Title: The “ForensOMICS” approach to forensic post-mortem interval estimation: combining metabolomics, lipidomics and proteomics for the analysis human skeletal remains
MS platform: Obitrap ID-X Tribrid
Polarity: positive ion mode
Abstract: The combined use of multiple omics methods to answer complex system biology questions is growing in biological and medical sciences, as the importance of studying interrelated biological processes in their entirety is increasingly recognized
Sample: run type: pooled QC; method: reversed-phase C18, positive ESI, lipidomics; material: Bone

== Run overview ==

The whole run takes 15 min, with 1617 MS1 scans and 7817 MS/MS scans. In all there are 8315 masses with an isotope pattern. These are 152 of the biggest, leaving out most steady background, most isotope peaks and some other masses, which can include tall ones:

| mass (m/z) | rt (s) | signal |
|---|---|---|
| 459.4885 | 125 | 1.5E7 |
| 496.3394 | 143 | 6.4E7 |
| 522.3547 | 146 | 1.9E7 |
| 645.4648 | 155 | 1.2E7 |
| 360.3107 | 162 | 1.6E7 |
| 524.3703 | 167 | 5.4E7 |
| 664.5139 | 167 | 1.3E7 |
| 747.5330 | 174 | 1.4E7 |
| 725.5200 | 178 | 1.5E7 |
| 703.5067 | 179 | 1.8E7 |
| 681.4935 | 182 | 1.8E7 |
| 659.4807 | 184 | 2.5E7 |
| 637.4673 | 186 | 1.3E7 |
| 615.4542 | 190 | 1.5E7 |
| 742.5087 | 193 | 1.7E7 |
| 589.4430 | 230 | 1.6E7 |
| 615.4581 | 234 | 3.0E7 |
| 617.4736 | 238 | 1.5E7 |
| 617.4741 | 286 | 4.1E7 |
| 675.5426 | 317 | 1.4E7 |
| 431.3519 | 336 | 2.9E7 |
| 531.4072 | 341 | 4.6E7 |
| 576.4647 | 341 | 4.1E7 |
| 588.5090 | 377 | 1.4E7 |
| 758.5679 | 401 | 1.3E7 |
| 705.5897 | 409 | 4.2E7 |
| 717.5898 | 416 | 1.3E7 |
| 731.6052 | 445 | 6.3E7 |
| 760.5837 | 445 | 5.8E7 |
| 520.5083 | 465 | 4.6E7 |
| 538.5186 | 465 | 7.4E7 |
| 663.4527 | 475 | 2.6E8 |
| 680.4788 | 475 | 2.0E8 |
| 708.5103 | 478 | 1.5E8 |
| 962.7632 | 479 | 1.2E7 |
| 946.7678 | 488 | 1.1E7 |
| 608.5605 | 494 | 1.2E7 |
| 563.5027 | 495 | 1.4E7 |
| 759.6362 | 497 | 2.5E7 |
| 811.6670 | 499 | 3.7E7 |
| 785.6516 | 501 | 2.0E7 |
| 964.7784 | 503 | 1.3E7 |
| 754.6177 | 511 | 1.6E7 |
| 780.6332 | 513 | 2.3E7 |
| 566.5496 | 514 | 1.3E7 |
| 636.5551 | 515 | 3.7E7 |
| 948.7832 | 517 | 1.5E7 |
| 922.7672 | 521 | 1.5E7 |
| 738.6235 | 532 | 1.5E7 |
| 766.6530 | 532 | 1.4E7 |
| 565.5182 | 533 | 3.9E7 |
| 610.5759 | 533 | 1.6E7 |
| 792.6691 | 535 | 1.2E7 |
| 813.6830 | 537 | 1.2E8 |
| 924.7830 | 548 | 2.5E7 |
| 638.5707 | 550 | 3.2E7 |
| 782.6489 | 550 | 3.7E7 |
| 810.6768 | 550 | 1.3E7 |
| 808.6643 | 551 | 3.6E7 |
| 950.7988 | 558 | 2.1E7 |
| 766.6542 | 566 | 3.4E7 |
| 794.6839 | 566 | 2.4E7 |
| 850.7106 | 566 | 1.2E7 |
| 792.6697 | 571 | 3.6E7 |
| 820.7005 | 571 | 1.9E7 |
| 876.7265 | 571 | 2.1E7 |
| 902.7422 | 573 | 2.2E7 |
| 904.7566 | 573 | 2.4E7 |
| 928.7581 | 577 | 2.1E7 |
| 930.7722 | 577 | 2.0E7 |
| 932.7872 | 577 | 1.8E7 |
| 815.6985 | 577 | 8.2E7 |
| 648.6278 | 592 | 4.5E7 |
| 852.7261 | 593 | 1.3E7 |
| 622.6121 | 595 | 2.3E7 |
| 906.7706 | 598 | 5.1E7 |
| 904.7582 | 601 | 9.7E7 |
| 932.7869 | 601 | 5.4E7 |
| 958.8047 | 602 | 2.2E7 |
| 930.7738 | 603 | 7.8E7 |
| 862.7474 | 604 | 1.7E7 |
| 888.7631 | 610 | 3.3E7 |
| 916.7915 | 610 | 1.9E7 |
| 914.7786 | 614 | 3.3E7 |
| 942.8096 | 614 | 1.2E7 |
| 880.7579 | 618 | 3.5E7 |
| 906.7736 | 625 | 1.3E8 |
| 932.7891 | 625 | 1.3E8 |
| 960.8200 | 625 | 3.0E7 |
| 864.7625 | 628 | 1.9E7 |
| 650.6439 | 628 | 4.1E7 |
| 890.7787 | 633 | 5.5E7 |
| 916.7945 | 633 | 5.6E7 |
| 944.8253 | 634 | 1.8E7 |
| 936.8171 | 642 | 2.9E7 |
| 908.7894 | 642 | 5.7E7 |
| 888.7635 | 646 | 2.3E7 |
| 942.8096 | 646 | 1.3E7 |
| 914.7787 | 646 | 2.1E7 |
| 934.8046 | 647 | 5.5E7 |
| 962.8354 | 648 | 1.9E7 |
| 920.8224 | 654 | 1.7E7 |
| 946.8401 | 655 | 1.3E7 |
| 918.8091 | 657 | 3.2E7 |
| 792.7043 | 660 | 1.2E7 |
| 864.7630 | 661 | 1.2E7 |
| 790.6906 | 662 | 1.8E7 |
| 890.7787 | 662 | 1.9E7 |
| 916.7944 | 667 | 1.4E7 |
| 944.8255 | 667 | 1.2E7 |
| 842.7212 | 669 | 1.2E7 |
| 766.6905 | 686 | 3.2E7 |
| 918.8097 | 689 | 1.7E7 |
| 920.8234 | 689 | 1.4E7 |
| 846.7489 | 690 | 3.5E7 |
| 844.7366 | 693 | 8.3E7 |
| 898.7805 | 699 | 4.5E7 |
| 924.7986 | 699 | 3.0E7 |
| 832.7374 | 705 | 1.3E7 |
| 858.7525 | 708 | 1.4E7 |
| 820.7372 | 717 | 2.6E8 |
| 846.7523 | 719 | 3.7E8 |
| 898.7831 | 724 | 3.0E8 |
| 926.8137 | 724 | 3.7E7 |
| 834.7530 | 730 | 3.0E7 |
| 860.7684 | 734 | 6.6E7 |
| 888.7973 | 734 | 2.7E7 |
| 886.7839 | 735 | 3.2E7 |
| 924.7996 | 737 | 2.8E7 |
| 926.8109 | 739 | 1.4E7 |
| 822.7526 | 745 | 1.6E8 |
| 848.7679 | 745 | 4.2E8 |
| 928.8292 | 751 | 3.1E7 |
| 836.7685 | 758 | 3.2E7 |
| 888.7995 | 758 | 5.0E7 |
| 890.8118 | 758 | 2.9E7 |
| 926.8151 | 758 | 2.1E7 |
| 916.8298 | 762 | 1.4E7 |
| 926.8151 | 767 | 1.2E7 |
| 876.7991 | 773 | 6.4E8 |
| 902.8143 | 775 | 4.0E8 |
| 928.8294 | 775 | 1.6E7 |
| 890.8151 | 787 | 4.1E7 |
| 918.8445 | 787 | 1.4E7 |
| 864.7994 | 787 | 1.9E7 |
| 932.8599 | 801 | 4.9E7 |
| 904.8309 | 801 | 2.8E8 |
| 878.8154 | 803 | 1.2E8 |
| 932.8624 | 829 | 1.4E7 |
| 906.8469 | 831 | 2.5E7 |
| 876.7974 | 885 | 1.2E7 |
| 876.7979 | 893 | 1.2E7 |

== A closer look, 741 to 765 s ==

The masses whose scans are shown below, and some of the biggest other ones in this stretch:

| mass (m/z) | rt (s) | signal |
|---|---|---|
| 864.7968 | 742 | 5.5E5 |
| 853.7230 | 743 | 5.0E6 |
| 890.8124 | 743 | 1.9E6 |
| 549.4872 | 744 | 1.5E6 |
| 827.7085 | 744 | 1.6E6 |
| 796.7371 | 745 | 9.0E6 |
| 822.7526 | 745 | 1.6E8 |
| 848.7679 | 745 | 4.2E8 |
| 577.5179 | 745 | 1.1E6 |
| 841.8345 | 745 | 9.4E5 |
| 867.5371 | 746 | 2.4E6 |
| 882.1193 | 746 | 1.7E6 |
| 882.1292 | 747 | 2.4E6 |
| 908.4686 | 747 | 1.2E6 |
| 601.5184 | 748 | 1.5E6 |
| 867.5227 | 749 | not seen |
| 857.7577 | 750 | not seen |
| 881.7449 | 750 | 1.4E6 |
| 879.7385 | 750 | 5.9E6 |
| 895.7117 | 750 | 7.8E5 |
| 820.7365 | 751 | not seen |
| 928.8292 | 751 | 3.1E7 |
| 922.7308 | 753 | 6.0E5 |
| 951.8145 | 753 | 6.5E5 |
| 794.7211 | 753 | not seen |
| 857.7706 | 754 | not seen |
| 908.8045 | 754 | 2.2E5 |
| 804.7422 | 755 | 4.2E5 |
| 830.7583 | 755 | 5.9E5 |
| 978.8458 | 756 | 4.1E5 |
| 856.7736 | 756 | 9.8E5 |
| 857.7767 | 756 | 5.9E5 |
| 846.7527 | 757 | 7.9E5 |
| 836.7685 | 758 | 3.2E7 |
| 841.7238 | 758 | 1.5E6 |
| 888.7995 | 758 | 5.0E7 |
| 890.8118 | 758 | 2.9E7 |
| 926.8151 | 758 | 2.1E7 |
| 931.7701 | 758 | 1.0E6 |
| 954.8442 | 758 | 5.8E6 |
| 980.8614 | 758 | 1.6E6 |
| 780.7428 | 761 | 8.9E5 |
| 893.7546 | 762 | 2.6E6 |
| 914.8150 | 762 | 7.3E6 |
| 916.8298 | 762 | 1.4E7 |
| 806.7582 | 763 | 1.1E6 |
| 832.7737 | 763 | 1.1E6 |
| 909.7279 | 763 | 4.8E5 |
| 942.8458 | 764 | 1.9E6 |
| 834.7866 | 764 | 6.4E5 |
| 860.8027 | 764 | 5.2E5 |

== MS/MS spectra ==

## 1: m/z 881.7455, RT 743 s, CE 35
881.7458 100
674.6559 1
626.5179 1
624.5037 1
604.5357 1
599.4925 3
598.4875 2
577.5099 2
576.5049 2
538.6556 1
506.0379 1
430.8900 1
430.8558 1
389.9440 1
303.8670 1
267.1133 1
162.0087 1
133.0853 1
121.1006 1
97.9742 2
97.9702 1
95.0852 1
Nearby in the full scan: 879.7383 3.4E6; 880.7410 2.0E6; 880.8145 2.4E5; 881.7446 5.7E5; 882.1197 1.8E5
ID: Ion formula probably C55H100NaO6+. What was isolated is the M+2 isotope of that ion.

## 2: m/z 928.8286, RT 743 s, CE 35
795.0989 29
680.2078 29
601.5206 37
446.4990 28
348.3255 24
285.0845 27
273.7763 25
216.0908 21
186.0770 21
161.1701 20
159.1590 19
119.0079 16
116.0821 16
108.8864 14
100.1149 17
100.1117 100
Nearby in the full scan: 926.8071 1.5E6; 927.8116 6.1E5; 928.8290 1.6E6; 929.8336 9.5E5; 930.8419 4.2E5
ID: Ion formula C59H110NO6+; adduct and structure open. A better scan would help confirm this. Some main peaks are unassigned, so the spectrum may be mixed.

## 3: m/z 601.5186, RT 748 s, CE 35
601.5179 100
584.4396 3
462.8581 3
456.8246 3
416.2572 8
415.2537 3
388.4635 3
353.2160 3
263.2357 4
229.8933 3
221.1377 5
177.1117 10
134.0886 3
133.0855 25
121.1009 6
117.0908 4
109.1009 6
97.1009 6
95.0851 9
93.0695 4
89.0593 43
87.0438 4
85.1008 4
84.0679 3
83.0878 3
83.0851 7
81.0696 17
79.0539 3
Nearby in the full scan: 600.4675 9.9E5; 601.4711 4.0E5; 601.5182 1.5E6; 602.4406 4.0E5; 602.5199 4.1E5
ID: Ion formula probably C39H69O4+.
Assigned peaks: 79.0539 = C6H7+; 81.0696 = C6H9+; 83.0851 = C6H11+; 85.1008 = C6H13+; 87.0438 = C4H7O2+; 93.0695 = C7H9+; 95.0851 = C7H11+; 97.1009 = C7H13+; 109.1009 = C8H13+; 117.0908 = C6H13O2+; 121.1009 = C9H13+; 263.2357 = C18H31O+; 601.5179 = C39H69O4+ (precursor)

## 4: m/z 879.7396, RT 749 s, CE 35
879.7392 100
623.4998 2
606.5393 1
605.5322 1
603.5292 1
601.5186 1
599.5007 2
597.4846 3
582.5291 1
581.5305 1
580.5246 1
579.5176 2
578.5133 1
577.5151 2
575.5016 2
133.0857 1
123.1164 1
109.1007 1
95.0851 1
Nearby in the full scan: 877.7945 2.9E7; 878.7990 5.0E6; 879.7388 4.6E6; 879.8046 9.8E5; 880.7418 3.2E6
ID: Ion formula probably C55H100NaO6+.
Assigned peaks: 95.0851 = C7H11+; 109.1007 = C8H13+; 123.1164 = C9H15+; 575.5016 = C37H67O4+; 601.5186 = C39H69O4+; 603.5292 = C37H72NaO4+; 623.4998 = C39H68NaO4+; 879.7392 = C55H100NaO6+ (precursor)

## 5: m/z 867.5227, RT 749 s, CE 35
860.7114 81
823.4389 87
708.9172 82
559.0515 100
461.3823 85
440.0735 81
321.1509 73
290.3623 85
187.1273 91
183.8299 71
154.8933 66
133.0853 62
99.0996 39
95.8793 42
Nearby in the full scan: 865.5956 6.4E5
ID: Ion formula probably C48H76NaO12+. A better scan would help confirm this. Some main peaks are unassigned, so the spectrum may be mixed.

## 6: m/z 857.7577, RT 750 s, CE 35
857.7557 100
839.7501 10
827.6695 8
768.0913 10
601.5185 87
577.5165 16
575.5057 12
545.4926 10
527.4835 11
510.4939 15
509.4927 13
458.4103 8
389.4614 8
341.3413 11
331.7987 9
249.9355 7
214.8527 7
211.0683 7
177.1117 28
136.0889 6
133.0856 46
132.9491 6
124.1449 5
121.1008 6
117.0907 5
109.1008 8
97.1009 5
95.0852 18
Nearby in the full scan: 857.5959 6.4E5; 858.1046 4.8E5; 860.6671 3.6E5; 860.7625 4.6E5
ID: Ion formula probably C55H101O6+.
Assigned peaks: 95.0852 = C7H11+; 97.1009 = C7H13+; 109.1008 = C8H13+; 117.0907 = C6H13O2+; 121.1008 = C9H13+; 341.3413 = C22H45O2+; 509.4927 = C33H65O3+; 545.4926 = C36H65O3+; 577.5165 = C37H69O4+; 601.5185 = C39H69O4+; 857.7557 = C55H101O6+ (precursor)

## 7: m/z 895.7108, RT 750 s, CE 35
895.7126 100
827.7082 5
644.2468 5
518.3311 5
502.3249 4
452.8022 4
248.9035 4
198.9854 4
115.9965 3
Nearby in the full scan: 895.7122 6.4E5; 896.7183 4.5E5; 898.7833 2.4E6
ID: Ion formula probably C55H100KO6+. This ion alone may not settle the call.

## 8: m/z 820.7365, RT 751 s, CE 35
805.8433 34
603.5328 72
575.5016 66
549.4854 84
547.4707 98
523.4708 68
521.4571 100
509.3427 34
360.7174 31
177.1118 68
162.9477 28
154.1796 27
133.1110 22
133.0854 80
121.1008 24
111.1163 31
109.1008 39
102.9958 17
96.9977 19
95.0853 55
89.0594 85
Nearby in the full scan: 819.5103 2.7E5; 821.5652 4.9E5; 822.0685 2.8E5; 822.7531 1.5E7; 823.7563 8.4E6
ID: [M+NH4]+ of TG 48:2, C51H94O6 (rule-based lipid annotation). Only the total of carbons and double bonds is known.
Assigned peaks: 95.0853 = C7H11+; 109.1008 = C8H13+; 111.1163 = C8H15+; 121.1008 = C9H13+; 523.4708 = C33H63O4+; 547.4707 = C35H63O4+; 549.4854 = C35H65O4+; 575.5016 = C37H67O4+; 603.5328 = C39H71O4+

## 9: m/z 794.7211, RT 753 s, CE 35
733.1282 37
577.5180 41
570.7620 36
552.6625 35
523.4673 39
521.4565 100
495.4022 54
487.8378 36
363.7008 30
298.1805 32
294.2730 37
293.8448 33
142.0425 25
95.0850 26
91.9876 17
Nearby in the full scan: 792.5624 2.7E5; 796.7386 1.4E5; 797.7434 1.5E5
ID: Ion C49H96NO6+, likely [M+NH4]+ of C49H92O6; structure open.

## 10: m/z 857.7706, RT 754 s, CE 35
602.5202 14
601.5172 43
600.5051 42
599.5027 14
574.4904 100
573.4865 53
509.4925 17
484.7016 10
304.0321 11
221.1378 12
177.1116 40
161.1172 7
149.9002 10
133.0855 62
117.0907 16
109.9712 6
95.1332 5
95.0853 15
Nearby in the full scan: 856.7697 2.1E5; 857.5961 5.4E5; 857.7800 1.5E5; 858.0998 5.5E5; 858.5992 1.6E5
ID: Fragments with one fitting formula: 161.1172 C8H17O3+, 133.0855 C6H13O3+, 117.0907 C6H13O2+, 95.0853 C7H11+.

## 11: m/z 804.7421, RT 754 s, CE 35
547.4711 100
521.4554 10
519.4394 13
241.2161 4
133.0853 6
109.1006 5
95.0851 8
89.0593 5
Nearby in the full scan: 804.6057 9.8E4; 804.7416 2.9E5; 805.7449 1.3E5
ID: Ion C51H98NO5+, likely [M+NH4]+ of C51H94O5; structure open. Class: Glycerolipids.
Assigned peaks: 95.0851 = C7H11+; 109.1006 = C8H13+; 241.2161 = C15H29O2+; 519.4394 = C33H59O4+; 521.4554 = C33H61O4+; 547.4711 = C35H63O4+

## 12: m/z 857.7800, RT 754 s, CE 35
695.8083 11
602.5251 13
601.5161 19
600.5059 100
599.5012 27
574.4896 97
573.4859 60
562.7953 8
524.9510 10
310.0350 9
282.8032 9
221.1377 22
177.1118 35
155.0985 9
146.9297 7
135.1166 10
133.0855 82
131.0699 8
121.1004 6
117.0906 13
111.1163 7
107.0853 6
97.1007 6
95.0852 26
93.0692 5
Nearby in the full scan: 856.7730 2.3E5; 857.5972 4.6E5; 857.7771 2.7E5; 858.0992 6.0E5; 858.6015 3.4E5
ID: Ion formula probably C55H102NO5+. What was isolated is the M+1 isotope of that ion. The spectrum may be mixed.

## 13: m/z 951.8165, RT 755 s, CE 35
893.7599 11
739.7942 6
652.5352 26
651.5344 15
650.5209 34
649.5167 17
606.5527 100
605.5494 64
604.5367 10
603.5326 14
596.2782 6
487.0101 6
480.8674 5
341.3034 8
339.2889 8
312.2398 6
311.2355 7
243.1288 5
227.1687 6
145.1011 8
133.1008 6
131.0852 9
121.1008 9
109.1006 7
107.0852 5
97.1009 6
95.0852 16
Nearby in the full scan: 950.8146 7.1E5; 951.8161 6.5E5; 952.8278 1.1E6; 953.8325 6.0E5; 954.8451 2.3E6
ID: Ion formula C61H108NO6+; adduct and structure open. What was isolated is the M+1 isotope of that ion.

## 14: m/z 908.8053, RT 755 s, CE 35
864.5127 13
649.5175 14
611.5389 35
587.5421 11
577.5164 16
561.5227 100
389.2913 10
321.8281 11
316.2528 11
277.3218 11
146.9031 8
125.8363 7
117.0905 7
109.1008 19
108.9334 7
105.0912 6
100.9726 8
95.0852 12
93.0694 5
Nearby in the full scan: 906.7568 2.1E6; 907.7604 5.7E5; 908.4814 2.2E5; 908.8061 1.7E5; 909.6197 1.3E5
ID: Ion C59H106NO5+, likely [M+NH4]+ of C59H102O5; structure open. Class: Glycerolipids. A better scan would help confirm this. The spectrum may be mixed.
Assigned peaks: 93.0694 = C7H9+; 95.0852 = C7H11+; 105.0912 = C5H13O2+; 109.1008 = C8H13+; 117.0905 = C6H13O2+; 561.5227 = C37H69O3+; 577.5164 = C37H69O4+; 587.5421 = C42H69N+•; 611.5389 = C41H71O3+

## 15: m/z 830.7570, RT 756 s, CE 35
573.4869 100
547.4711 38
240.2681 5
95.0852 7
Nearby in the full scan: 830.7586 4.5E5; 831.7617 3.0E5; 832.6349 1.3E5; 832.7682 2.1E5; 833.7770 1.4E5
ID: Ion formula probably C53H100NO5+.
Assigned peaks: 95.0852 = C7H11+; 240.2681 = C16H34N+; 547.4711 = C35H63O4+; 573.4869 = C37H65O4+

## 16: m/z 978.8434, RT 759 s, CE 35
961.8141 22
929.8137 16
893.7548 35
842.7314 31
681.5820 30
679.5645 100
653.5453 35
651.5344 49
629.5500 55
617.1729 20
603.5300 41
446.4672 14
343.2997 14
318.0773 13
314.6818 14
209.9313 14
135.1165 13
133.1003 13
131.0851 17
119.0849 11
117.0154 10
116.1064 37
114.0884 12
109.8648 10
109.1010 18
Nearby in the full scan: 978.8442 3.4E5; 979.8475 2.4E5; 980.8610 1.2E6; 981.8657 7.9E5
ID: Ion formula probably C63H112NO6+. Class: Glycerolipids.
Assigned peaks: 109.1010 = C8H13+; 119.0849 = C9H11+; 131.0851 = C10H11+; 133.1003 = C10H13+; 135.1165 = C10H15+; 343.2997 = C24H39O+; 629.5500 = C41H73O4+; 651.5344 = C43H71O4+; 679.5645 = C45H75O4+; 681.5820 = C45H77O4+; 842.7314 = C54H98O6+•; 893.7548 = C58H101O6+ loss of C5H11N; 929.8137 = C62H107NO4+•

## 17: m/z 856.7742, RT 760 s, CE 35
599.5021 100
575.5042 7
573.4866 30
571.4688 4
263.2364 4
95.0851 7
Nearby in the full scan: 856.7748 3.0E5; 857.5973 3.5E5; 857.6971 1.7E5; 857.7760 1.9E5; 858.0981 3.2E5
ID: Ion C55H102NO5+, likely [M+NH4]+ of C55H98O5; structure open. Class: Glycerolipids.
Assigned peaks: 95.0851 = C7H11+; 263.2364 = C18H31O+; 571.4688 = C37H63O4+; 573.4866 = C37H65O4+; 599.5021 = C39H67O4+

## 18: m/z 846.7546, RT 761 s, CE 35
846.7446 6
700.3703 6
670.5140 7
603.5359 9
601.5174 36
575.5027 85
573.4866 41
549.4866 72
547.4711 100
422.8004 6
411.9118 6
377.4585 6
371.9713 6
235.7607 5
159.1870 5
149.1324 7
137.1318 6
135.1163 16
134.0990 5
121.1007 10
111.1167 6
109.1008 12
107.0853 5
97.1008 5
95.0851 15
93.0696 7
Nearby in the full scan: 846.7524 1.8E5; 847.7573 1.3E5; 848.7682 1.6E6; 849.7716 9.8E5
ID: Lipid: TG 50:3 (C53H96O6, [M+NH4]+).
Assigned peaks: 93.0696 = C7H9+; 95.0851 = C7H11+; 97.1008 = C7H13+; 107.0853 = C8H11+; 109.1008 = C8H13+; 111.1167 = C8H15+; 121.1007 = C9H13+; 135.1163 = C10H15+; 137.1318 = C10H17+; 149.1324 = C11H17+; 547.4711 = C35H63O4+; 549.4866 = C35H65O4+; 573.4866 = C37H65O4+; 575.5027 = C37H67O4+; 601.5174 = C39H69O4+; 846.7446 = C53H100NO6+ (precursor)

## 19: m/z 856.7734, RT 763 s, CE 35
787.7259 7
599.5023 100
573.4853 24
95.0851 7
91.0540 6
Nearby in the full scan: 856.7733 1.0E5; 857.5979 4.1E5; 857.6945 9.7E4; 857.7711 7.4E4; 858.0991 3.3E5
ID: Ion C55H102NO5+, likely [M+NH4]+ of C55H98O5; structure open. Class: Glycerolipids.
Assigned peaks: 91.0540 = C7H7+; 95.0851 = C7H11+; 573.4853 = C37H65O4+; 599.5023 = C39H67O4+

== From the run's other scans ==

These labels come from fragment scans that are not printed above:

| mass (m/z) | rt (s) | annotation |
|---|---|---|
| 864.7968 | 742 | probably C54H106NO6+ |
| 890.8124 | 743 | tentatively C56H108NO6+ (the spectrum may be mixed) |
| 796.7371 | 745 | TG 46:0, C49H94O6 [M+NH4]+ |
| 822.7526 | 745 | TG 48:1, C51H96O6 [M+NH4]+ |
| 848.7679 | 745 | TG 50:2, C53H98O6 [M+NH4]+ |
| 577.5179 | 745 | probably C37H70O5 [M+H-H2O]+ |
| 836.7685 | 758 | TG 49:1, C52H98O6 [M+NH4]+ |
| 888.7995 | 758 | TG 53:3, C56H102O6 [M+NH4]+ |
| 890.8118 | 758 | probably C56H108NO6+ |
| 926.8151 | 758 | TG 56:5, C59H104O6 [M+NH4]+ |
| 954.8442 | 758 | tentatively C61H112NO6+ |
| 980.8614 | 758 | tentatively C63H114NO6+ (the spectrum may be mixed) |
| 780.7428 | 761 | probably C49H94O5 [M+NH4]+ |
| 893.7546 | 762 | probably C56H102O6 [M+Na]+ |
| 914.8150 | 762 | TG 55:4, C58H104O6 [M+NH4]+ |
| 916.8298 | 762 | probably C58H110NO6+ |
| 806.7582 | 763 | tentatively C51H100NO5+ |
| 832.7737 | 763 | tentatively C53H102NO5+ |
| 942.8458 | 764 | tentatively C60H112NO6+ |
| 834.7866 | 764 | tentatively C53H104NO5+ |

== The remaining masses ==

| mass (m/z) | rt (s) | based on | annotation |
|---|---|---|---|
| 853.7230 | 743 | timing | probably [M+Na]+ of the molecule that gives 848.7679 (TG 50:2) |
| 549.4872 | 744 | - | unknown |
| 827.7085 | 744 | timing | probably [M+Na]+ of the molecule that gives 822.7526 (TG 48:1) |
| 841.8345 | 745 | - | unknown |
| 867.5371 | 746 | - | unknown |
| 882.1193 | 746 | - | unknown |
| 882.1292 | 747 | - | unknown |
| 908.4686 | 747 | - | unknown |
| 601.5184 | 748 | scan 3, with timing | C39H69O4+, probably an in-source fragment of the molecule that gives 879.7385 (tentatively C55H100NaO6+) |
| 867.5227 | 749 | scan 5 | tentatively C48H76NaO12+ (the spectrum may be mixed) (not in the survey scan, so doubtful) |
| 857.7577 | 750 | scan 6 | tentatively C55H101O6+ (not in the survey scan, so doubtful) |
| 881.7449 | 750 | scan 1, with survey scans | probably an isotope peak of 879.7385 |
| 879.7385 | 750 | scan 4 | tentatively C55H100NaO6+ |
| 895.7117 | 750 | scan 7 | tentatively C55H100KO6+ |
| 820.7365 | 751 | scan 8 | TG 48:2, C51H94O6 [M+NH4]+ (not in the survey scan, so doubtful) |
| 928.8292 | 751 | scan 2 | probably C59H110NO6+ (the spectrum may be mixed) |
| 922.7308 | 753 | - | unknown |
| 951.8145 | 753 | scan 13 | perhaps an isotope peak of C61H108NO6+ |
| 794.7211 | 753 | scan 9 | probably C49H92O6 [M+NH4]+ (not in the survey scan, so doubtful) |
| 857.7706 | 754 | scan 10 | unknown |
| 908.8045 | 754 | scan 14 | probably C59H102O5 [M+NH4]+ (the spectrum may be mixed) |
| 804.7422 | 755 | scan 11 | probably C51H94O5 [M+NH4]+ |
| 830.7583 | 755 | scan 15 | tentatively C53H100NO5+ |
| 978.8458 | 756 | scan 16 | tentatively C63H112NO6+ |
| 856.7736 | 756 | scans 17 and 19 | probably C55H98O5 [M+NH4]+ |
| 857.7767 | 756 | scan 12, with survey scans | probably an isotope peak of 856.7736 |
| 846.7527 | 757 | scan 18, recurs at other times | TG 50:3, C53H96O6 [M+NH4]+ (perhaps background, or a peak's tail) |
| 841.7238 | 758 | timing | probably [M+Na]+ of the molecule that gives 836.7685 (TG 49:1) |
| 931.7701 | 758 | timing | probably [M+Na]+ of the molecule that gives 926.8151 (TG 56:5) |
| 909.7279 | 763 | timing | probably [M+K]+ of the molecule that gives 893.7546 (C56H102O6) |
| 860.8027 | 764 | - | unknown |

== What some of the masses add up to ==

- At 745 s, 2 masses probably come from one molecule, TG 50:2 (C53H98O6): 848.7679 [M+NH4]+ and 853.7230 [M+Na]+.
- At 745 s, 2 masses probably come from one molecule, TG 48:1 (C51H96O6): 822.7526 [M+NH4]+ and 827.7085 [M+Na]+.
- At 758 s, 2 masses probably come from one molecule, TG 49:1 (C52H98O6): 836.7685 [M+NH4]+ and 841.7238 [M+Na]+.
- At 758 s, 2 masses probably come from one molecule, TG 56:5 (C59H104O6): 926.8151 [M+NH4]+ and 931.7701 [M+Na]+.
- At 762 s, 2 masses probably come from one molecule, C56H102O6: 893.7546 [M+Na]+ and 909.7279 [M+K]+.